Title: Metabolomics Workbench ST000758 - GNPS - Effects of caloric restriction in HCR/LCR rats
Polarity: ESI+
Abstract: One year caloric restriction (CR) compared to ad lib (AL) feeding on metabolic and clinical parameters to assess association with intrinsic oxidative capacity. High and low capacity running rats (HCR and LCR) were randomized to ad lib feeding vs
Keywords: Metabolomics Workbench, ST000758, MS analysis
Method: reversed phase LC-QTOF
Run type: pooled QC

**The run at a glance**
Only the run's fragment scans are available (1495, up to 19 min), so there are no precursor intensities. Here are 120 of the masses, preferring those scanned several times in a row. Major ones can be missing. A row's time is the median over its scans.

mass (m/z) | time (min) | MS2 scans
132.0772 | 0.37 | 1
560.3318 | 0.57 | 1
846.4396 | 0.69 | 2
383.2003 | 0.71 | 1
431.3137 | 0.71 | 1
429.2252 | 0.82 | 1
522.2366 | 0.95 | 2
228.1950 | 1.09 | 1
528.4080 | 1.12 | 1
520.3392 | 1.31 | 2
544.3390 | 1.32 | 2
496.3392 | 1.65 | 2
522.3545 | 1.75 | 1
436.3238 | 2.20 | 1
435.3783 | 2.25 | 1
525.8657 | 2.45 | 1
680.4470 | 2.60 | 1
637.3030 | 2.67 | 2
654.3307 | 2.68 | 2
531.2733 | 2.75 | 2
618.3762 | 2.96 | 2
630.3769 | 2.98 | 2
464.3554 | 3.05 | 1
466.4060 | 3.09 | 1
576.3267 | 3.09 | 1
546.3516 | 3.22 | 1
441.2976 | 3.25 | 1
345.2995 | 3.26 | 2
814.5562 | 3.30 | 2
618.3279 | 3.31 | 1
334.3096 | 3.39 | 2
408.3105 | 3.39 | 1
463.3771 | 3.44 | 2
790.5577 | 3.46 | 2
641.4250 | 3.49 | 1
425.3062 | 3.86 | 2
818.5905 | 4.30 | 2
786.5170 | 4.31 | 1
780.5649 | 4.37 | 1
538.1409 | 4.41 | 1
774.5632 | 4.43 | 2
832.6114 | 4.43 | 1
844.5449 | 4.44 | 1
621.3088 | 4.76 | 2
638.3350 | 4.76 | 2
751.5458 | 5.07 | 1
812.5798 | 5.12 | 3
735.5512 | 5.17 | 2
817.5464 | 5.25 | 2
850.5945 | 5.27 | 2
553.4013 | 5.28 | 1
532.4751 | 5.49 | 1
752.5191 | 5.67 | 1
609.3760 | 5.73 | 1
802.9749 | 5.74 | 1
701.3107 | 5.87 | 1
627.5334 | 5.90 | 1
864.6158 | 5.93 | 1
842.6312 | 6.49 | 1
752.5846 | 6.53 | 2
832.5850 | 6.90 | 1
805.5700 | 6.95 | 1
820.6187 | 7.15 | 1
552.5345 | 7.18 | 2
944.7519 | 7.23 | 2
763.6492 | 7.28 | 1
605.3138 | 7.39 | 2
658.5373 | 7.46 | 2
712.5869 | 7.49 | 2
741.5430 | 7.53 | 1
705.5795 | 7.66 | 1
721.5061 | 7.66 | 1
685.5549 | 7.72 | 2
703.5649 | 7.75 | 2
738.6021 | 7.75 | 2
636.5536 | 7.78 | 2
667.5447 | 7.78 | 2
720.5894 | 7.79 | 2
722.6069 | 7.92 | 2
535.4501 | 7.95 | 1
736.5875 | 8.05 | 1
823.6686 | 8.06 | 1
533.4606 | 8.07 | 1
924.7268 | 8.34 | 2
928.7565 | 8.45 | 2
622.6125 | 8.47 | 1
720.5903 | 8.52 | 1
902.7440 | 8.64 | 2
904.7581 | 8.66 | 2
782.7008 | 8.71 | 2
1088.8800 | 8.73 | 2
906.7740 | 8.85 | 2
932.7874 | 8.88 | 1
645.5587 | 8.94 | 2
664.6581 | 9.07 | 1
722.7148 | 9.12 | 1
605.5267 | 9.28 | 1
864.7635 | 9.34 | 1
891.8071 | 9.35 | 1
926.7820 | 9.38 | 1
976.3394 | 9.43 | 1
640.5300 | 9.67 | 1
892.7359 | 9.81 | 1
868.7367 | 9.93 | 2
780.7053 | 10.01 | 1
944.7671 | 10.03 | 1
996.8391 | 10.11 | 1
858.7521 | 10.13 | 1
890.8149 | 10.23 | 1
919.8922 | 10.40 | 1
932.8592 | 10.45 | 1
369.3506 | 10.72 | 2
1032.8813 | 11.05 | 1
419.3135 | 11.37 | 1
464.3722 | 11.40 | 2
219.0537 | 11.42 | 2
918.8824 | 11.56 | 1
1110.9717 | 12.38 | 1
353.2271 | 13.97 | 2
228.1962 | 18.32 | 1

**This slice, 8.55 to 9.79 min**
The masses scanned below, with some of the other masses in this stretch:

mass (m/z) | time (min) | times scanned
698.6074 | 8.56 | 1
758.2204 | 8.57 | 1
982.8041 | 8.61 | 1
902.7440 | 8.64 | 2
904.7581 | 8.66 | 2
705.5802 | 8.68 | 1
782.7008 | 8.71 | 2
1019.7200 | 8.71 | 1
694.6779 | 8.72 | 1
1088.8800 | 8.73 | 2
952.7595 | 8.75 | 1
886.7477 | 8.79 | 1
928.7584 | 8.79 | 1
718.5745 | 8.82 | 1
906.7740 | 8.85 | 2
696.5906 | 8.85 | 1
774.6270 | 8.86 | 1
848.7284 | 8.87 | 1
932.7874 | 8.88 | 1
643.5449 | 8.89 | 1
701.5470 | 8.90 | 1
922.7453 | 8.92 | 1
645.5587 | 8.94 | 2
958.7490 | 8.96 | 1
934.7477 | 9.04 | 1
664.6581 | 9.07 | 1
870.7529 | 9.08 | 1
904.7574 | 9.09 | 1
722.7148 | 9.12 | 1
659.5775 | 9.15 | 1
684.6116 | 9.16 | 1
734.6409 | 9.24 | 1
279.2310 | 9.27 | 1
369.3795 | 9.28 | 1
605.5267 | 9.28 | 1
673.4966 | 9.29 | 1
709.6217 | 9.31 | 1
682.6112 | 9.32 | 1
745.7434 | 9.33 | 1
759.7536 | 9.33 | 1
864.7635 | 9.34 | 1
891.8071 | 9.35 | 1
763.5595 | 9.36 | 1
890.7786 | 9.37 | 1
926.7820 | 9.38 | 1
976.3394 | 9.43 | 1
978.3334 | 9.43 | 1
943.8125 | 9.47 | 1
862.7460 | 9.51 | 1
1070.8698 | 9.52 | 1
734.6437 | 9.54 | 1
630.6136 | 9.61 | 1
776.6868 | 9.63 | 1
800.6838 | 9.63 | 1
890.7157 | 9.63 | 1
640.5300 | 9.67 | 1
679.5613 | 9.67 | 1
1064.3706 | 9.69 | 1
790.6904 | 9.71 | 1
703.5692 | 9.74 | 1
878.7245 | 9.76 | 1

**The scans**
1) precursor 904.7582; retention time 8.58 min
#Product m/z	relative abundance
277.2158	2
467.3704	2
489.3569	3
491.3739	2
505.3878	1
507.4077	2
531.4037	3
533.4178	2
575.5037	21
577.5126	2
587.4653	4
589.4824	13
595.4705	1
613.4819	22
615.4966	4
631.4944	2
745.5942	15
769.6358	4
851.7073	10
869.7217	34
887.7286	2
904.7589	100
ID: C55H102NO8+; most likely C55H98O8 as [M+NH4]+. No structure assigned. Class: Glycerolipids.
Peak assignments: m/z 277.2158 C18H29O2+ | m/z 467.3704 C35H47+ | m/z 489.3569 C30H49O5+ | m/z 491.3739 C30H51O5+ | m/z 507.4077 C31H55O5+ | m/z 531.4037 C33H55O5+ | m/z 533.4178 C33H57O5+ | m/z 575.5037 C37H67O4+ | m/z 587.4653 C37H63O5+ | m/z 589.4824 C37H65O5+ | m/z 615.4966 C39H67O5+ | m/z 631.4944 C39H67O6+ | m/z 745.5942 C46H81O7+ | m/z 869.7217 C55H97O7+ loss of H2O + NH3 | m/z 904.7589 C55H102NO8+ precursor

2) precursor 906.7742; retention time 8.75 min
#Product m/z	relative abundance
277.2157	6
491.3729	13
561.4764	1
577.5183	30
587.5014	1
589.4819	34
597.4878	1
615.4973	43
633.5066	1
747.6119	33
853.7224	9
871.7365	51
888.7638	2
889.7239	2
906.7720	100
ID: Best ion formula, uncertain: C55H104NO8+.
Peak assignments: m/z 277.2157 C18H29O2+ | m/z 491.3729 C30H51O5+ | m/z 577.5183 C37H69O4+ | m/z 589.4819 C37H65O5+ | m/z 747.6119 C46H83O7+ | m/z 871.7365 C55H99O7+ loss of H2O + NH3 | m/z 888.7638 C55H102NO7+ loss of H2O | m/z 906.7720 C55H104NO8+ precursor

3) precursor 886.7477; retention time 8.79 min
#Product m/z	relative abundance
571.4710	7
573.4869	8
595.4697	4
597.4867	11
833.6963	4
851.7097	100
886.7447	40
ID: Best ion formula, uncertain: C55H100NO7+.
Peak assignments: m/z 571.4710 C37H63O4+ | m/z 573.4869 C37H65O4+ | m/z 597.4867 C39H65O4+ | m/z 851.7097 C55H95O6+ loss of H2O + NH3 | m/z 886.7447 C55H100NO7+ precursor

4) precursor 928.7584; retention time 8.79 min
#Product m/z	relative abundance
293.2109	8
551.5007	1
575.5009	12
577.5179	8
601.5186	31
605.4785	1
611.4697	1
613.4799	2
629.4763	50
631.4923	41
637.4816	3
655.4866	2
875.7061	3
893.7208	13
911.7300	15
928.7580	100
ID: C57H102NO8+; most likely C57H98O8 as [M+NH4]+. No structure assigned. Class: Glycerolipids.
Peak assignments: m/z 293.2109 C18H29O3+ | m/z 575.5009 C37H67O4+ | m/z 577.5179 C37H69O4+ | m/z 601.5186 C39H69O4+ | m/z 629.4763 C39H65O6+ | m/z 631.4923 C39H67O6+ | m/z 893.7208 C57H97O7+ loss of H2O + NH3 | m/z 911.7300 C57H99O8+ loss of NH3 | m/z 928.7580 C57H102NO8+ precursor

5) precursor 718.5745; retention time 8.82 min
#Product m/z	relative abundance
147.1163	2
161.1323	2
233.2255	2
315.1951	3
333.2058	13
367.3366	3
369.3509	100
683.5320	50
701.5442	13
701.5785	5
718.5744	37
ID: Composition C45H77NNaO4+; not identified further. Another ion of the same compound would help confirm this.

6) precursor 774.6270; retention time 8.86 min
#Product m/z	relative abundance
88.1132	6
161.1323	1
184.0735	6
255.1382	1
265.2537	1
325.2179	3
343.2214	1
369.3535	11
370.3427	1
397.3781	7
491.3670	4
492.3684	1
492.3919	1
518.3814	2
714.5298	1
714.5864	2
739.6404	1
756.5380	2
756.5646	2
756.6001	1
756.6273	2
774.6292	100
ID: Low-mass fragments fit 161.1323 C12H17+, 88.1132 C5H14N+. No formula scored well. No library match.

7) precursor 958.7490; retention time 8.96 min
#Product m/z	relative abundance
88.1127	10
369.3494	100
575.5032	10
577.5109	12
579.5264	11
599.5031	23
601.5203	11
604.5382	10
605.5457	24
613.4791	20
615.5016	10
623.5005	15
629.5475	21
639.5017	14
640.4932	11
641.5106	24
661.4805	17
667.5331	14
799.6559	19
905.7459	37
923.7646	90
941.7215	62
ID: Best ion formula, uncertain: C59H101NNaO7+. Another ion of the same compound would help confirm this.
Peak assignments: m/z 88.1127 C5H14N+ | m/z 577.5109 C36H67NO4+• | m/z 605.5457 C37H74NaO4+ | m/z 613.4791 C37H66NaO5+ | m/z 639.5017 C41H67O5+ | m/z 641.5106 C39H70NaO5+ | m/z 667.5331 C43H71O5+ | m/z 941.7215 C59H98NaO7+ loss of NH3

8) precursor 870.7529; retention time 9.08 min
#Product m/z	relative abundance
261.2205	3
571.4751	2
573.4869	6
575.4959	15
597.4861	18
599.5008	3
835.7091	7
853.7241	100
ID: C55H100NO6+; most likely C55H96O6 as [M+NH4]+. No structure assigned. Class: Glycerolipids.
Peak assignments: m/z 573.4869 C37H65O4+ | m/z 597.4861 C39H65O4+ | m/z 853.7241 C55H97O6+ loss of NH3

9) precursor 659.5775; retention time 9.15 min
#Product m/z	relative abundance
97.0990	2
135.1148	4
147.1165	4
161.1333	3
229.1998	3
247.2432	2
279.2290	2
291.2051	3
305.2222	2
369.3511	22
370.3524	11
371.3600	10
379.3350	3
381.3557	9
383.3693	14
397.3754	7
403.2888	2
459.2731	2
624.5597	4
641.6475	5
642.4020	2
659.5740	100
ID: Low-mass fragments fit 161.1333 C12H17+, 147.1165 C11H15+. No formula scored well. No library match.

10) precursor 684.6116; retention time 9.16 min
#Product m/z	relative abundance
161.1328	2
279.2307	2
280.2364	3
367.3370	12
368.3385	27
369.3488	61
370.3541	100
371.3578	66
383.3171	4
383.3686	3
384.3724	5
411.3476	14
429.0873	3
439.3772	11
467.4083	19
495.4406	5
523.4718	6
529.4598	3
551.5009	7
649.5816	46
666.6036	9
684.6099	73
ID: Composition C41H82NO6+; not identified further.

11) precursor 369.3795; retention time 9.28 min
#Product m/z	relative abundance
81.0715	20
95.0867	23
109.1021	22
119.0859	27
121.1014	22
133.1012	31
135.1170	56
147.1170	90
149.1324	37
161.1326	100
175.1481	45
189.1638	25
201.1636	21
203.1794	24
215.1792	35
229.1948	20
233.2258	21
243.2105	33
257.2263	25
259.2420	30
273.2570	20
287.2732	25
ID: Low-mass fragments fit 161.1326 C12H17+, 149.1324 C11H17+, 147.1170 C11H15+, 135.1170 C10H15+, 133.1012 C10H13+, 121.1014 C9H13+, 119.0859 C9H11+, 109.1021 C8H13+. No formula scored well. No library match.

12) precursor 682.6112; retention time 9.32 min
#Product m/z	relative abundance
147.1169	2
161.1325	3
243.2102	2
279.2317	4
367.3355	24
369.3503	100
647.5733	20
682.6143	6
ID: Composition C45H80NO3+; not identified further. Class: Steroids and steroid derivatives.
Peak assignments: m/z 367.3355 C27H43+ | m/z 369.3503 C27H45+ | m/z 647.5733 C45H75O2+ loss of H2O + NH3 | m/z 682.6143 C45H80NO3+ precursor

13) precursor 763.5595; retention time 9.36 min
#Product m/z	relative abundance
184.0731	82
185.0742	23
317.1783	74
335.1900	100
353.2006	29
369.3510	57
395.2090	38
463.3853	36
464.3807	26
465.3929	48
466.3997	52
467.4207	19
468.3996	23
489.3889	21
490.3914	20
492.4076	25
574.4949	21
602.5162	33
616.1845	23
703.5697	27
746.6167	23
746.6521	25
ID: A weak lead: PC 32:2;O, C40H76NO9P, [M+NH4]+.
Peak assignments: m/z 184.0731 C5H15NO4P+ | m/z 369.3510 C27H45+ | m/z 467.4207 C28H55N2O3+ | m/z 489.3889 C26H53N2O6+ | m/z 492.4076 C30H54NO4+ | m/z 574.4949 C33H69NO4P+ | m/z 602.5162 C38H68NO4+

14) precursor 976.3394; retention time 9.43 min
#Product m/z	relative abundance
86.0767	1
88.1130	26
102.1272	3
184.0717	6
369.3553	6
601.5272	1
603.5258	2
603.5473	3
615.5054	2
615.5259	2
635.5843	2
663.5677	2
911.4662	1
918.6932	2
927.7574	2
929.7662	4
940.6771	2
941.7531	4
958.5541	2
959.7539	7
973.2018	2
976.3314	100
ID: Low-mass fragments fit 102.1272 C6H16N+, 88.1130 C5H14N+. No formula scored well. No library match.

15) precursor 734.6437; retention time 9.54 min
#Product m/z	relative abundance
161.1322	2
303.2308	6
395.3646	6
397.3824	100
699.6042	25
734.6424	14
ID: C49H84NO3+; most likely C49H80O3 as [M+NH4]+. No structure assigned. Class: Steroids and steroid derivatives.
Structure candidates for C49H80O3 [M+NH4]+, most likely first: CCCCCC=CCC=CCC=CC=CC(O)CCCC(=O)OC1CCC2(C)C(=CCC3C2CCC2(C)C(C(C)CCC(CC)C(C)C)CCC32)C1 (in silico), p=0.06 | CCCCCC(O)C=CC=CCC=CCC=CCCCC(=O)OC1CCC2(C)C(=CCC3C2CCC2(C)C(C(C)CCC(CC)C(C)C)CCC32)C1 (in silico), p=0.04 | something else, p=0.90
Peak assignments: m/z 303.2308 C20H31O2+ | m/z 397.3824 C29H49+ | m/z 699.6042 C49H79O2+ loss of H2O + NH3 | m/z 734.6424 C49H84NO3+ precursor

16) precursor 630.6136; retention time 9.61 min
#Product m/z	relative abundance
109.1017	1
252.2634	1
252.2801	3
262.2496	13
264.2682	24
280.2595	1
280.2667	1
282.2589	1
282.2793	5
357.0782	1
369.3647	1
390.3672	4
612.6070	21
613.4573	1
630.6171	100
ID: Cer 18:1;O2/24:1, C42H81NO3, [M+H-H2O]+; ceramide by its class-specific fragments.
Peak assignments: m/z 264.2682 C18H34N+ | m/z 282.2793 C18H36NO+ | m/z 612.6070 C42H78NO+ loss of H2O | m/z 630.6171 C42H80NO2+ precursor

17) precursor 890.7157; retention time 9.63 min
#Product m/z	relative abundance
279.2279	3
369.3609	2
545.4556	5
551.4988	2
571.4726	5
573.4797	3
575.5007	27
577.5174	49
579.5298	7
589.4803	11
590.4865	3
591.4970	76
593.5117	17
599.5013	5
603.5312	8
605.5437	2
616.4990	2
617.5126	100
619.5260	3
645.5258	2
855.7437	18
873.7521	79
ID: Best ion formula, uncertain: C57H96NO6+.
Peak assignments: m/z 545.4556 C35H61O4+ | m/z 571.4726 C37H63O4+ | m/z 575.5007 C37H67O4+ | m/z 577.5174 C37H69O4+ | m/z 589.4803 C37H65O5+ | m/z 591.4970 C37H67O5+ | m/z 593.5117 C37H69O5+ | m/z 599.5013 C39H67O4+ | m/z 617.5126 C39H69O5+

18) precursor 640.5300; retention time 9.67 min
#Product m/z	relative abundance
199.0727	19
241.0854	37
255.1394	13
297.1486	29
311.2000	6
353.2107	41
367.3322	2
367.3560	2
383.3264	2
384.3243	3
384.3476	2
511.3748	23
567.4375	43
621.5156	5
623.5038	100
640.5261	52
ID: Formula only (level 4): C39H71NO4, [M+Na]+.
Peak assignments: m/z 199.0727 C11H12NaO2+ | m/z 255.1394 C17H19O2+ | m/z 511.3748 C31H52NaO4+ | m/z 567.4375 C35H60NaO4+ loss of C4H11N | m/z 623.5038 C39H68NaO4+ loss of NH3 | m/z 640.5261 C39H71NNaO4+ precursor

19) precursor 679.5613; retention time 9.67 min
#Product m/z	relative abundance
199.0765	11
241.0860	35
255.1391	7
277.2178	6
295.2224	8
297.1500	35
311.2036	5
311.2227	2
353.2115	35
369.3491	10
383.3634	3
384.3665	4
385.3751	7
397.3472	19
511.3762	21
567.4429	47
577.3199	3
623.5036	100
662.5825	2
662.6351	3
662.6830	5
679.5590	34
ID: Best ion formula, uncertain: C43H76NaO4+. Another ion of the same compound would help confirm this.
Peak assignments: m/z 199.0765 C13H11O2+ | m/z 255.1391 C17H19O2+ | m/z 277.2178 C18H29O2+ | m/z 511.3762 C31H52NaO4+ | m/z 567.4429 C35H60NaO4+ | m/z 623.5036 C39H68NaO4+ loss of C4H8 | m/z 679.5590 C43H76NaO4+ precursor

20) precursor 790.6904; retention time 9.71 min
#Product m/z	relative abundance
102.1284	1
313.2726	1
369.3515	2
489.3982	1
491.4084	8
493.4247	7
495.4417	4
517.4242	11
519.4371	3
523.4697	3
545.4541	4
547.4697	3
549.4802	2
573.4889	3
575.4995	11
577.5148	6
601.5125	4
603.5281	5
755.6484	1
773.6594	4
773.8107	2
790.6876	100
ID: Composition C49H92NO6+; not identified further. Class: Glycerolipids.
Peak assignments: m/z 313.2726 C19H37O3+ | m/z 369.3515 C27H45+ | m/z 491.4084 C31H55O4+ | m/z 493.4247 C31H57O4+ | m/z 495.4417 C31H59O4+ | m/z 517.4242 C33H57O4+ | m/z 523.4697 C33H63O4+ | m/z 545.4541 C35H61O4+ | m/z 547.4697 C35H63O4+ | m/z 573.4889 C37H65O4+ | m/z 790.6876 C49H92NO6+ precursor

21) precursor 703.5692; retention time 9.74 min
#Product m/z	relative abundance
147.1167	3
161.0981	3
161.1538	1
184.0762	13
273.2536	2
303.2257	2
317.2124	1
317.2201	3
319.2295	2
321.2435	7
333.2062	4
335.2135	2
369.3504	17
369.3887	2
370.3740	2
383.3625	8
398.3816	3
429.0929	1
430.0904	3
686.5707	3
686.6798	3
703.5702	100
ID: Low-mass fragments fit 161.1538 C9H21O2+, 147.1167 C11H15+. No formula scored well. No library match.

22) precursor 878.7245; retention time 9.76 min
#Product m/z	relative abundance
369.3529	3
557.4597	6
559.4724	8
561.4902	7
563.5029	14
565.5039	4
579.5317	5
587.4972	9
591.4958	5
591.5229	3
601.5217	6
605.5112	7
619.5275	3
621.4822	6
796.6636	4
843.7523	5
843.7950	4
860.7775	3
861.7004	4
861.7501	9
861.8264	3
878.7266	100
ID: Best ion formula, uncertain: C56H96NO6+. Class: Glycerolipids.
Peak assignments: m/z 369.3529 C27H45+ | m/z 559.4724 C36H63O4+ | m/z 561.4902 C36H65O4+ | m/z 563.5029 C36H67O4+ | m/z 591.4958 C37H67O5+ | m/z 591.5229 C37H69NO4+• | m/z 601.5217 C39H69O4+ | m/z 605.5112 C38H69O5+ | m/z 619.5275 C39H71O5+ | m/z 796.6636 C54H86NO3+ | m/z 861.7004 C56H93O6+ loss of NH3 | m/z 878.7266 C56H96NO6+ precursor

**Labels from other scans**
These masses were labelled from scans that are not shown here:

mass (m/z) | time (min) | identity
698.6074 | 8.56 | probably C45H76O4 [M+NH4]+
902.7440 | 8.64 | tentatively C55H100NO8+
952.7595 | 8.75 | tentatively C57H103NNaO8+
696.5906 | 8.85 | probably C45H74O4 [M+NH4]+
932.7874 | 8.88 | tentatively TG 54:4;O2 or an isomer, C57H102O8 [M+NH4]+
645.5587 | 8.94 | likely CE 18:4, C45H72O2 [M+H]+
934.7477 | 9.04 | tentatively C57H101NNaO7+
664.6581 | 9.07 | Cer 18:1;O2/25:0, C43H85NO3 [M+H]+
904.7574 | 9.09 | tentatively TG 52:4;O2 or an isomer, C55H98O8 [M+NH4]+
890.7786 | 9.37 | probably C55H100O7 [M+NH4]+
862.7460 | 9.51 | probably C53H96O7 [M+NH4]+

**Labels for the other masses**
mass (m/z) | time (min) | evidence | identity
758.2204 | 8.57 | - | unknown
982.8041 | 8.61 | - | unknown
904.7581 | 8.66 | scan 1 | probably C55H98O8 [M+NH4]+
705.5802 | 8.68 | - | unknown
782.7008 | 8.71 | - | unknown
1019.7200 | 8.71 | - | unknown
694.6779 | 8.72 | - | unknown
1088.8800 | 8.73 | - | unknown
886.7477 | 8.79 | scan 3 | tentatively C55H100NO7+
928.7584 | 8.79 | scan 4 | probably C57H98O8 [M+NH4]+
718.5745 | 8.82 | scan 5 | probably C45H77NNaO4+
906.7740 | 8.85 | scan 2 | tentatively C55H104NO8+
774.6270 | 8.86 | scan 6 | unknown
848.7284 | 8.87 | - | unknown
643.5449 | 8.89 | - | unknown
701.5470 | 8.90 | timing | probably [M+Na]+ of the molecule that gives 696.5906 (C45H74O4)
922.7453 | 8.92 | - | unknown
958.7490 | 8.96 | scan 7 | tentatively C59H101NNaO7+
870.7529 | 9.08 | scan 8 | probably C55H96O6 [M+NH4]+
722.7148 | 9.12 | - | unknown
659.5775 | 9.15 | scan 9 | unknown
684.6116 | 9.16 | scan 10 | probably C41H82NO6+
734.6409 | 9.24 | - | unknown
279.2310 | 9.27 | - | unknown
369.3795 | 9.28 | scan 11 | unknown
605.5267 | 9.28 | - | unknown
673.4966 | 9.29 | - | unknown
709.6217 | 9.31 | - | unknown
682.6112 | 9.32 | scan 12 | C45H80NO3+
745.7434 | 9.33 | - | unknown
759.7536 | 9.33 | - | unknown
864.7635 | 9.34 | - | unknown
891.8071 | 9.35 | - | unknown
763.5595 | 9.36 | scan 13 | tentatively PC 32:2;O, C40H76NO9P [M+NH4]+
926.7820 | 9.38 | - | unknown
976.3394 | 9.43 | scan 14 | unknown
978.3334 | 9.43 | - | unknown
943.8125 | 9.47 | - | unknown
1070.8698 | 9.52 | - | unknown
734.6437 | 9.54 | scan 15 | probably C49H80O3 [M+NH4]+
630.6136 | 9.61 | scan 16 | Cer 18:1;O2/24:1, C42H81NO3 [M+H-H2O]+
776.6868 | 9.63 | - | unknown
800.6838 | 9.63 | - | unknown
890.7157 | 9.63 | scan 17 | tentatively C57H96NO6+
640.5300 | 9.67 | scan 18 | probably C39H71NO4 [M+Na]+
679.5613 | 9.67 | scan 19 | tentatively C43H76NaO4+
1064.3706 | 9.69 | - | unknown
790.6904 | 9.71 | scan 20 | C49H92NO6+
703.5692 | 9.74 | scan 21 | unknown
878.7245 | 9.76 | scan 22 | tentatively C56H96NO6+

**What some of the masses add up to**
- At 8.85 min, 2 masses probably come from one molecule, C45H74O4: 696.5906 [M+NH4]+ and 701.5470 [M+Na]+.